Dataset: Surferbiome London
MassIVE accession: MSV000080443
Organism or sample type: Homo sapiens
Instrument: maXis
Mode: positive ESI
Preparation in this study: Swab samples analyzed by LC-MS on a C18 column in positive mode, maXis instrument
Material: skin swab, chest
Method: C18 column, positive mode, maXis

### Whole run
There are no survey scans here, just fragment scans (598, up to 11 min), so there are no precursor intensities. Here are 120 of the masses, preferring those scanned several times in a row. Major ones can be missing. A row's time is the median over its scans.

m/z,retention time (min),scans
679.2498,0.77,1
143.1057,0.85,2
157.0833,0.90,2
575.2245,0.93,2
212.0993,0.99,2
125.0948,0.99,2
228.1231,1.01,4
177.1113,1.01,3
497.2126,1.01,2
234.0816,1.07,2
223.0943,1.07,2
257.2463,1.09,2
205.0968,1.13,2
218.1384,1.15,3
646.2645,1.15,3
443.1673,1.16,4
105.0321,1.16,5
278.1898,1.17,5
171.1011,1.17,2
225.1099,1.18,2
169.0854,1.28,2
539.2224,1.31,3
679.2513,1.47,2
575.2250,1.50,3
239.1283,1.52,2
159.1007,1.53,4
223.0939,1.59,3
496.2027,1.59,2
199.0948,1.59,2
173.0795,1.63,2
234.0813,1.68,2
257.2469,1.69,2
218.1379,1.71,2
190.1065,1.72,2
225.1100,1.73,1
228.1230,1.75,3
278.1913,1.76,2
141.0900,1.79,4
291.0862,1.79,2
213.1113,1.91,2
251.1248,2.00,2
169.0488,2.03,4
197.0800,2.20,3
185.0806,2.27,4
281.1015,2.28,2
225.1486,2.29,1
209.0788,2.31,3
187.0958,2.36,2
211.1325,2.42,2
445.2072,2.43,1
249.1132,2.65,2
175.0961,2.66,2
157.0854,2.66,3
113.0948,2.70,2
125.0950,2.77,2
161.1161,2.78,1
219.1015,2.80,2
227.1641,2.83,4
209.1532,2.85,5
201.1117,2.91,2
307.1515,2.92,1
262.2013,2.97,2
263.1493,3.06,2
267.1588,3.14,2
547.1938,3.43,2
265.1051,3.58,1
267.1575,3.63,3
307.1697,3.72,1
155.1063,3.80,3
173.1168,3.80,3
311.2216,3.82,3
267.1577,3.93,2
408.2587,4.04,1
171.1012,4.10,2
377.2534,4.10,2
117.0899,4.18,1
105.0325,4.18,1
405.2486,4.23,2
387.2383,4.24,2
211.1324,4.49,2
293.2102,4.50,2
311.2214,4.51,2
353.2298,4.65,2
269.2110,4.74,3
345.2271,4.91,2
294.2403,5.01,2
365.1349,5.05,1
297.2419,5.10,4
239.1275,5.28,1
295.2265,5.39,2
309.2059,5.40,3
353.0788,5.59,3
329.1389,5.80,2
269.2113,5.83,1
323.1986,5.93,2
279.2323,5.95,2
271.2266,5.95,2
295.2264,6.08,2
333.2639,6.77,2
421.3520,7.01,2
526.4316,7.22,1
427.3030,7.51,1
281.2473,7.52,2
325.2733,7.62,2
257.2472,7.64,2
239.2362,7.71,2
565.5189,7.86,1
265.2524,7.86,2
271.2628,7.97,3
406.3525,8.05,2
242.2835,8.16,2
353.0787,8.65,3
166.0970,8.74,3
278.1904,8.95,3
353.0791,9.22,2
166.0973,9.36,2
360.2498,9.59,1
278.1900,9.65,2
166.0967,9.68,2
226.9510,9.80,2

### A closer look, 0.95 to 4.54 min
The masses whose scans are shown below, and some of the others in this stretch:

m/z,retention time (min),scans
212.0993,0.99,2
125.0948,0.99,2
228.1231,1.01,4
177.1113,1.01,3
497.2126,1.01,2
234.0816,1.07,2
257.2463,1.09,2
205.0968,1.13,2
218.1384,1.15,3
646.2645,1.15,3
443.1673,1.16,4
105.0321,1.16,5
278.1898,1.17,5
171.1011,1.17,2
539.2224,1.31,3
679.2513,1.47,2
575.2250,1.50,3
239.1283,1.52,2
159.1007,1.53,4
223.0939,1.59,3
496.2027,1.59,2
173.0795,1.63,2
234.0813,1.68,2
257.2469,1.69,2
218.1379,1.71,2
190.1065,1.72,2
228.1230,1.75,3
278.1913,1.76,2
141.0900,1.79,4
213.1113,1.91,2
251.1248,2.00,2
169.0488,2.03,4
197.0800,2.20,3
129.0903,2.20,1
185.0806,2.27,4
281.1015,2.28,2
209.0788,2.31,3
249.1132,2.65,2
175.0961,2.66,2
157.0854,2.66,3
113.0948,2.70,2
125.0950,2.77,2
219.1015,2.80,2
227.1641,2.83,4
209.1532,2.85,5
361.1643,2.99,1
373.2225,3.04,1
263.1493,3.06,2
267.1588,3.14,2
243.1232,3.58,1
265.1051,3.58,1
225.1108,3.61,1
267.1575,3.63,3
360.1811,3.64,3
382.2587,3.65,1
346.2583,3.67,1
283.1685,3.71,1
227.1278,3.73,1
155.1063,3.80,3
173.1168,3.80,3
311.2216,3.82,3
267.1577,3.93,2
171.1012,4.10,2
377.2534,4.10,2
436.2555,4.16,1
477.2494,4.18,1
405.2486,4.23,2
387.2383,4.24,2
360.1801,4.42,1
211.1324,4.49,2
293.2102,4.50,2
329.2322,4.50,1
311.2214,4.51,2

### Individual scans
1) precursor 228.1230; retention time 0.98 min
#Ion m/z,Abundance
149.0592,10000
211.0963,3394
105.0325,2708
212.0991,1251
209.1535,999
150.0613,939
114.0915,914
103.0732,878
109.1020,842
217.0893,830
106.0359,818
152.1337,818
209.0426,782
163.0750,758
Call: The ion is C11H18NO4+. Confidence 0.97.
Annotated peaks:
105.0325 C7H5O+
114.0915 C6H12NO+
149.0592 C9H9O2+
163.0750 C10H11O2+
211.0963 C11H15O4+

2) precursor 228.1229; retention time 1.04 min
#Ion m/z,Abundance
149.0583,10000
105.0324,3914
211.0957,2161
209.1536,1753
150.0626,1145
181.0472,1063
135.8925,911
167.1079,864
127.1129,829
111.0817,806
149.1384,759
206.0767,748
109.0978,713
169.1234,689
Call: The ion is C11H18NO4+. Confidence 0.97.
Candidates for C11H14O4 [M+NH4]+, with the chance of each:
2-(2-Hydroxyethoxy)ethyl benzoate, O=C(OCCOCCO)c1ccccc1: 0.20
something else: 0.80
Annotated peaks:
105.0324 C7H5O+
149.0583 C9H9O2+
211.0957 C11H15O4+

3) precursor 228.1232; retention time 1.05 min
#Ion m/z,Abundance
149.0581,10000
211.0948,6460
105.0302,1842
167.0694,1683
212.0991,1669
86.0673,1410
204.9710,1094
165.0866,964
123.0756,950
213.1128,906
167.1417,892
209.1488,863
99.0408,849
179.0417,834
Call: The ion is C11H18NO4+. Confidence 0.96.
Annotated peaks:
149.0581 C9H9O2+
167.0694 C9H11O3+
211.0948 C11H15O4+

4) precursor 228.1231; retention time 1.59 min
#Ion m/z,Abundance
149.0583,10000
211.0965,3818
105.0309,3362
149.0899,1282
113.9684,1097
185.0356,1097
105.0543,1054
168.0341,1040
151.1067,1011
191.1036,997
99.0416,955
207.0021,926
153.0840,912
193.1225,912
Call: The ion is C11H18NO4+. Confidence 0.97.
Annotated peaks:
105.0543 C4H9O3+
149.0583 C9H9O2+
211.0965 C11H15O4+

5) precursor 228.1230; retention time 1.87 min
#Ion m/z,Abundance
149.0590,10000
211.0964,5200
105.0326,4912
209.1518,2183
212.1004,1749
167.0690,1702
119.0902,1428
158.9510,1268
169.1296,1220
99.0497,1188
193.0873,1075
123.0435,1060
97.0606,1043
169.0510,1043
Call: The ion is C11H18NO4+. Confidence 0.97.
Annotated peaks:
105.0326 C7H5O+
123.0435 C7H7O2+
149.0590 C9H9O2+
167.0690 C9H11O3+
211.0964 C11H15O4+

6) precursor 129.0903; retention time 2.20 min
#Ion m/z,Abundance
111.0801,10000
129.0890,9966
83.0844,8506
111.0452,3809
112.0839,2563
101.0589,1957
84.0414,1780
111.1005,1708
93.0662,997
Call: The ion is C7H13O2+. Confidence 0.92.
Candidates for C7H12O2 [M+H]+, with the chance of each:
CC1CCC(=O)OC1C: 0.13
5-propyloxolan-2-one, CCCC1CCC(=O)O1: 0.05
something else: 0.82
Annotated peaks:
83.0844 C6H11+
101.0589 C5H9O2+
111.0801 C7H11O+
129.0890 C7H13O2+ (precursor)

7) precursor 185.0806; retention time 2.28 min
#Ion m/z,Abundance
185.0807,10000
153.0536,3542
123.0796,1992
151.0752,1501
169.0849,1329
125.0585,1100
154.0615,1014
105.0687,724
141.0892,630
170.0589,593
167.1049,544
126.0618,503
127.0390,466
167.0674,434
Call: The ion is C9H13O4+. Confidence 0.99.
Annotated peaks:
105.0687 C8H9+
123.0796 C8H11O+
125.0585 C7H9O2+
127.0390 C6H7O3+
153.0536 C8H9O3+
154.0615 C8H10O3+•
185.0807 C9H13O4+ (precursor)

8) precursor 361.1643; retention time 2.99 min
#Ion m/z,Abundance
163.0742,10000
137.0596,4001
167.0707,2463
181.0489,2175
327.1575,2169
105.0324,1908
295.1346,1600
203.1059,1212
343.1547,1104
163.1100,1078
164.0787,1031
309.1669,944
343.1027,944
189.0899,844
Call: The ion is C20H25O6+. Confidence 0.98.
Annotated peaks:
105.0324 C7H5O+
137.0596 C8H9O2+
163.0742 C10H11O2+
181.0489 C9H9O4+
189.0899 C12H13O2+
203.1059 C13H15O2+
343.1547 C20H23O5+

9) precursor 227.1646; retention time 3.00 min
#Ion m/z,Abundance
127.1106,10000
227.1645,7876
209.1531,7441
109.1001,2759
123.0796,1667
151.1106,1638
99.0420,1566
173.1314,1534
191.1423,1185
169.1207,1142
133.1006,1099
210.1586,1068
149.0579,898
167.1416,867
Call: The ion is C13H23O3+. Confidence 1.00.
Annotated peaks:
109.1001 C8H13+
123.0796 C8H11O+
127.1106 C8H15O+
133.1006 C10H13+
151.1106 C10H15O+
167.1416 C11H19O+
169.1207 C10H17O2+
173.1314 C13H17+
191.1423 C13H19O+
209.1531 C13H21O2+
227.1645 C13H23O3+ (precursor)

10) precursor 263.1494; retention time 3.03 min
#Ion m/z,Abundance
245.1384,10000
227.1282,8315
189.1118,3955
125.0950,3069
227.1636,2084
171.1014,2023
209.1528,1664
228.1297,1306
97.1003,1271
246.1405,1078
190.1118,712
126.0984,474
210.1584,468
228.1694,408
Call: Ion C12H23O6+, likely [M+H]+ of C12H22O6; structure open. Confidence 0.98. Likely class: Hydroxy acids and derivatives.
Annotated peaks:
97.1003 C7H13+
125.0950 C8H13O+
171.1014 C9H15O3+
189.1118 C9H17O4+
227.1282 C12H19O4+
245.1384 C12H21O5+

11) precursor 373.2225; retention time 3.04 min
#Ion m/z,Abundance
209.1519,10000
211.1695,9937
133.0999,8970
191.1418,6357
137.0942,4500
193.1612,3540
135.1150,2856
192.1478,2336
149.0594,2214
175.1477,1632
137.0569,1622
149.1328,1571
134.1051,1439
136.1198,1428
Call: Ion C19H33O7+, likely [M+H]+ of C19H32O7; structure open. Confidence 0.95.
Annotated peaks:
133.0999 C10H13+
149.0594 C9H9O2+
149.1328 C11H17+
175.1477 C13H19+
191.1418 C13H19O+
209.1519 C13H21O2+
211.1695 C13H23O2+

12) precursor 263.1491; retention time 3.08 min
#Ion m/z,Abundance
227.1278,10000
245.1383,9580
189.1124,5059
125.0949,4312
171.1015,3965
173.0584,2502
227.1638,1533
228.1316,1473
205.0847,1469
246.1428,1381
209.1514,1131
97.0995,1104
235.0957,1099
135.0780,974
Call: The ion is C12H23O6+. This ion alone may not settle the call. Confidence 0.92.
Annotated peaks:
125.0949 C8H13O+
171.1015 C9H15O3+
189.1124 C9H17O4+
227.1278 C12H19O4+
245.1383 C12H21O5+

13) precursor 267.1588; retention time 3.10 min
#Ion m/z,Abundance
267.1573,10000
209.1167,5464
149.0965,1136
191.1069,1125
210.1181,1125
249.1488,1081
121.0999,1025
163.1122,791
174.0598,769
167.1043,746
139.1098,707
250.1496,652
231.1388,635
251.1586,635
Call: The ion is C15H23O4+. Confidence 0.98.
Candidates for C15H22O4 [M+H]+, with the chance of each:
C=C(C)C1CC2OC2(C)C(=O)C12COC(C)(C)OC2: 0.09
C=C(C)C1CC(=O)C2(C)OCC13COC(C)(C)OC23: 0.04
something else: 0.87
Annotated peaks:
121.0999 C9H13+
191.1069 C12H15O2+
209.1167 C12H17O3+
249.1488 C15H21O3+
267.1573 C15H23O4+ (precursor)

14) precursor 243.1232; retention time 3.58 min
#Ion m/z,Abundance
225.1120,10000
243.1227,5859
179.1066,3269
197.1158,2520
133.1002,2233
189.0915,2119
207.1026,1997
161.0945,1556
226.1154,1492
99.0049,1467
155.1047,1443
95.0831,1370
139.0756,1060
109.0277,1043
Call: Tentatively the lipid FA 12:3;O3 (C12H18O5, [M+H]+). Confidence 0.54.
Annotated peaks:
109.0277 C6H5O2+
133.1002 C10H13+
139.0756 C8H11O2+
161.0945 C11H13O+
179.1066 C11H15O2+
197.1158 C11H17O3+
225.1120 C12H17O4+
243.1227 C12H19O5+ (precursor)

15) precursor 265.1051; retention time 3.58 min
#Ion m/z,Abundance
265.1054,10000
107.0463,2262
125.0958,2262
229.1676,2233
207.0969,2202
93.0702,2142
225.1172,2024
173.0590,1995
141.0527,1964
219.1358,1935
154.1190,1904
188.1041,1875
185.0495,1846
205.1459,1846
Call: Appears at about the same time as scan 14, and together they fit one molecule, C12H18O5, as [M+H]+ there and [M+Na]+ here. That would make the ion C12H18NaO5+.

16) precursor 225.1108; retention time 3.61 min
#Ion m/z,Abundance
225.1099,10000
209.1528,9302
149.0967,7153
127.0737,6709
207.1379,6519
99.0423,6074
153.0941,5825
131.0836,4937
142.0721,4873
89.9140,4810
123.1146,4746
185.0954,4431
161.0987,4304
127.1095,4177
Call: Best ion formula, uncertain: C12H17O4+. This scan alone may not settle the call. Some main peaks are unassigned, so the spectrum may be mixed.

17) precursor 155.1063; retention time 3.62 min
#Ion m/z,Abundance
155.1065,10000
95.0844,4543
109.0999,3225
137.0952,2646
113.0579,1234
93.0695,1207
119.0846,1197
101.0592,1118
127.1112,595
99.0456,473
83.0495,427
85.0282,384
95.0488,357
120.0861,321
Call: The ion is C9H15O2+. Confidence 1.00. Likely class: Lactones.
Annotated peaks:
83.0495 C5H7O+
85.0282 C4H5O2+
93.0695 C7H9+
95.0488 C6H7O+
95.0844 C7H11+
101.0592 C5H9O2+
109.0999 C8H13+
119.0846 C9H11+
127.1112 C8H15O+
137.0952 C9H13O+
155.1065 C9H15O2+ (precursor)

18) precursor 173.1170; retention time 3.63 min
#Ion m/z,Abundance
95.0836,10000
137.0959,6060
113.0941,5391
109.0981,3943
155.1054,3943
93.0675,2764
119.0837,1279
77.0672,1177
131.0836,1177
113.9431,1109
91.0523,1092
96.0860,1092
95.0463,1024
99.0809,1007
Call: Best ion formula, uncertain: C9H17O3+. This ion alone may not settle the call. Some main peaks are unassigned, so the spectrum may be mixed.

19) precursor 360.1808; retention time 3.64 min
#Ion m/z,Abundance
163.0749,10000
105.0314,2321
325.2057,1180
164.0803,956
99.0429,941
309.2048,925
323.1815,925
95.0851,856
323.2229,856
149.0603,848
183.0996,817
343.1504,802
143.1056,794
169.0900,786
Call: Best ion formula, uncertain: C20H26NO5+. Confidence 0.88.
Annotated peaks:
95.0851 C7H11+
99.0429 C5H7O2+
143.1056 C8H15O2+
163.0749 C10H11O2+

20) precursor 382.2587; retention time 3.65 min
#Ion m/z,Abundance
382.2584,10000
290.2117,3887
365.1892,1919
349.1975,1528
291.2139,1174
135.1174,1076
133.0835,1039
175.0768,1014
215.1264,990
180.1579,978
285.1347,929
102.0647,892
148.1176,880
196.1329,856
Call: Best ion formula, uncertain: C21H36NO5+.

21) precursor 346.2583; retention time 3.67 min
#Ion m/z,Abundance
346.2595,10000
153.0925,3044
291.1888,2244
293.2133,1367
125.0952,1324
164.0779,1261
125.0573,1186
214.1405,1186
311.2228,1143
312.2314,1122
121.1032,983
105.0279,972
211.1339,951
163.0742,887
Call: Best ion formula, uncertain: C18H36NO5+. This scan alone may not settle the call.

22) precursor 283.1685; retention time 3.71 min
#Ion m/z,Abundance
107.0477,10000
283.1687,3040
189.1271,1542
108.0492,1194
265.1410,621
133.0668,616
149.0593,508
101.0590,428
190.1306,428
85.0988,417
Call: Best ion formula, uncertain: C19H23O2+. This scan alone may not settle the call. Confidence 0.86.
Annotated peaks:
101.0590 C5H9O2+
107.0477 C7H7O+
149.0593 C9H9O2+
189.1271 C13H17O+
283.1687 C19H23O2+ (precursor)

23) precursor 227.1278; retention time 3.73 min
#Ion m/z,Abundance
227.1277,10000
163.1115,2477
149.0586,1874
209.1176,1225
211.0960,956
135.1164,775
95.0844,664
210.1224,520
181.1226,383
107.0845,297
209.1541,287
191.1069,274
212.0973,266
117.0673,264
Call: Ion C12H19O4+, likely [M+H]+ of C12H18O4; structure open. Confidence 0.87.
Annotated peaks:
95.0844 C7H11+
107.0845 C8H11+
135.1164 C10H15+
149.0586 C9H9O2+
163.1115 C11H15O+
181.1226 C11H17O2+
191.1069 C12H15O2+
209.1176 C12H17O3+
211.0960 C11H15O4+
227.1277 C12H19O4+ (precursor)

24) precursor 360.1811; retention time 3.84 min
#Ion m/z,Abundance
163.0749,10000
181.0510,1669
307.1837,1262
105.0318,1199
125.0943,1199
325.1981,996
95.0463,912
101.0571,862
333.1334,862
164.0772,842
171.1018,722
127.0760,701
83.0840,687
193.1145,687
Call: The ion is C20H26NO5+. Confidence 0.92.
Candidates for C20H22O5 [M+NH4]+, with the chance of each:
Di(propylene glycol) dibenzoate, CC(COCC(C)OC(=O)c1ccccc1)OC(=O)c1ccccc1: 0.19
something else: 0.81
Annotated peaks:
163.0749 C10H11O2+
171.1018 C9H15O3+
181.0510 C12H7NO+•

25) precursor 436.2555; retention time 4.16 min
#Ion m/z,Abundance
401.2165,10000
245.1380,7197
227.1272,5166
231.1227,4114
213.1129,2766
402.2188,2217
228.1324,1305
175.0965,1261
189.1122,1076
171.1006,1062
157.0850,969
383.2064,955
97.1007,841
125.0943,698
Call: The ion is C20H38NO9+. Confidence 0.99. Likely class: Glycerolipids.
Annotated peaks:
97.1007 C7H13+
157.0850 C8H13O3+
171.1006 C9H15O3+
175.0965 C8H15O4+
189.1122 C9H17O4+
213.1129 C14H15NO+•
227.1272 C12H19O4+
231.1227 C11H19O5+
245.1380 C12H21O5+
383.2064 C20H31O7+
401.2165 C20H33O8+

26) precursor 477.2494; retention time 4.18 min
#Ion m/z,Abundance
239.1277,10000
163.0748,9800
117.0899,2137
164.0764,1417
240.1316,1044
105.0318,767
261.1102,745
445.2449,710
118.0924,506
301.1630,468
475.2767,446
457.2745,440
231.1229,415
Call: The ion is C26H37O8+. Confidence 0.99. Likely class: Benzene and substituted derivatives.
Annotated peaks:
117.0899 C6H13O2+
163.0748 C10H11O2+
231.1229 C11H19O5+
239.1277 C13H19O4+
261.1102 C15H17O4+
301.1630 C15H25O6+

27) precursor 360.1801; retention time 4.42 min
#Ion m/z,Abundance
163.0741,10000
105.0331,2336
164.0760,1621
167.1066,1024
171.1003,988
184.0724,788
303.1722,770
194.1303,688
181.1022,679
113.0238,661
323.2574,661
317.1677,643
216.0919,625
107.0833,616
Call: The ion is C20H26NO5+. Confidence 0.94.
Annotated peaks:
105.0331 C7H5O+
113.0238 C5H5O3+
163.0741 C10H11O2+
167.1066 C10H15O2+
171.1003 C9H15O3+

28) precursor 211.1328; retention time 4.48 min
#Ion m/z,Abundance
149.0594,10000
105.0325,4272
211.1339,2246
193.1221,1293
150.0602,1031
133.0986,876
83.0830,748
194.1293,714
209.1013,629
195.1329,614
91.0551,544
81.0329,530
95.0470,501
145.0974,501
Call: The ion is C12H19O3+. Confidence 1.00.
Annotated peaks:
81.0329 C5H5O+
105.0325 C7H5O+
149.0594 C9H9O2+
193.1221 C12H17O2+
211.1339 C12H19O3+ (precursor)

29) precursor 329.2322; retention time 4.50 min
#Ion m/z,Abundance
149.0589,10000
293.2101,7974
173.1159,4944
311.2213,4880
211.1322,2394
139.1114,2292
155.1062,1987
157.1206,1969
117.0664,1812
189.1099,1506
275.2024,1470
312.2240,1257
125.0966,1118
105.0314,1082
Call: The ion is C18H33O5+. Confidence 0.98.
Annotated peaks:
139.1114 C9H15O+
149.0589 C9H9O2+
155.1062 C9H15O2+
173.1159 C9H17O3+
211.1322 C12H19O3+
293.2101 C18H29O3+
311.2213 C18H31O4+

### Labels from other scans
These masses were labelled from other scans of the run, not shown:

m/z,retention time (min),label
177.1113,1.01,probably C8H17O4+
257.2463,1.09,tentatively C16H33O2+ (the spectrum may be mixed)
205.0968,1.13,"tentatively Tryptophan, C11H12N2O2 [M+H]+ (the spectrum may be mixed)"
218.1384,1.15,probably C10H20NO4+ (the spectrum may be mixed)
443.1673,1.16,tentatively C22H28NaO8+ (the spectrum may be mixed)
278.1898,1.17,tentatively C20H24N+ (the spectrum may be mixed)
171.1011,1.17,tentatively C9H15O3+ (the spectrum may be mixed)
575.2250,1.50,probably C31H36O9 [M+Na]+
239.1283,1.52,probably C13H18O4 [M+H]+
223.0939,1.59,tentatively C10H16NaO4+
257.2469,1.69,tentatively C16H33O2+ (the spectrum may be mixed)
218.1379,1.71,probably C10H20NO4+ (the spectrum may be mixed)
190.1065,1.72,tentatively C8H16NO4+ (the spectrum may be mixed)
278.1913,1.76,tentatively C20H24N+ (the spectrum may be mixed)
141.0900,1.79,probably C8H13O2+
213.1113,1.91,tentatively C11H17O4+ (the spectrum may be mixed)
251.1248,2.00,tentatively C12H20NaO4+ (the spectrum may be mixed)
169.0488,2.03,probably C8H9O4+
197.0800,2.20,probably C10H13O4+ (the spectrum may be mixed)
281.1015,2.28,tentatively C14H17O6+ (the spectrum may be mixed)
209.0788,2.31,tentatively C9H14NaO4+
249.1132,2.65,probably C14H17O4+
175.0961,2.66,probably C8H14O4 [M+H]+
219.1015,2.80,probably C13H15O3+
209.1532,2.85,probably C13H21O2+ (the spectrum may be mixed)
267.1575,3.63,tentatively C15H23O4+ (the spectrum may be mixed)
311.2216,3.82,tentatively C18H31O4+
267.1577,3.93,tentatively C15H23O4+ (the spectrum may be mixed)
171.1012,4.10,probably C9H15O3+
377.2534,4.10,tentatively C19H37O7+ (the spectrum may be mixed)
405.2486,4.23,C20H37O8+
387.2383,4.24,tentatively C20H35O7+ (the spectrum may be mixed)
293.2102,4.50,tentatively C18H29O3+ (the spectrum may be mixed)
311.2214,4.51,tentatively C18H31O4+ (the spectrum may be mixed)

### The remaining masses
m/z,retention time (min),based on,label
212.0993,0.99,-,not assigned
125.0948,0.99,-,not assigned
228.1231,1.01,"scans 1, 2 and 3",C11H18NO4+
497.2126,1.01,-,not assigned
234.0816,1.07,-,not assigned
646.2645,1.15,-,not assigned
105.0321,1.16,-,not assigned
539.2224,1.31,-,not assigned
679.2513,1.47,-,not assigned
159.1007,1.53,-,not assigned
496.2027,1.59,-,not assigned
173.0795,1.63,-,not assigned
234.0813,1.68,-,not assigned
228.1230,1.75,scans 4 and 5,C11H18NO4+
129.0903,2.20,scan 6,C7H13O2+
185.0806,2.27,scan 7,C9H13O4+
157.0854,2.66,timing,probably [M+H-H2O]+ of the molecule that gives 175.0961 (C8H14O4)
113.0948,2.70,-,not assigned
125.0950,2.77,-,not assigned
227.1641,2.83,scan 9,C13H23O3+
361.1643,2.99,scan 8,C20H25O6+
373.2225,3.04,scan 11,probably C19H32O7 [M+H]+
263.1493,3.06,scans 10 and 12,probably C12H22O6 [M+H]+
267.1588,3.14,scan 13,C15H23O4+
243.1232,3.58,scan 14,"tentatively FA 12:3;O3, C12H18O5 [M+H]+"
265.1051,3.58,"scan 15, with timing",probably [M+Na]+ of the molecule that gives 243.1232 (tentatively FA 12:3;O3)
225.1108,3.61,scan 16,tentatively C12H17O4+ (the spectrum may be mixed)
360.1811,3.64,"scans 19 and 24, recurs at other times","tentatively C20H26NO5+ (perhaps background, or a peak's tail)"
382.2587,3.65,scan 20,tentatively C21H36NO5+
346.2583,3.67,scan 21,tentatively C18H36NO5+
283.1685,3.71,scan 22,tentatively C19H23O2+
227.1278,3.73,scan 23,probably C12H18O4 [M+H]+
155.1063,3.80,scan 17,C9H15O2+
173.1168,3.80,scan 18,tentatively C9H17O3+ (the spectrum may be mixed)
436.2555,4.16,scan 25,C20H38NO9+
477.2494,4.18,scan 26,C26H37O8+
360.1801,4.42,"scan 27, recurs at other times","C20H26NO5+ (perhaps background, or a peak's tail)"
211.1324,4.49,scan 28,C12H19O3+
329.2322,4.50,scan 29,C18H33O5+

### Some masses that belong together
- At 2.66 min, 2 masses probably come from one molecule, C8H14O4: 175.0961 [M+H]+ and 157.0854 [M+H-H2O]+.
- At 3.58 min, 2 masses probably come from one molecule, tentatively FA 12:3;O3 (C12H18O5): 243.1232 [M+H]+ and 265.1051 [M+Na]+.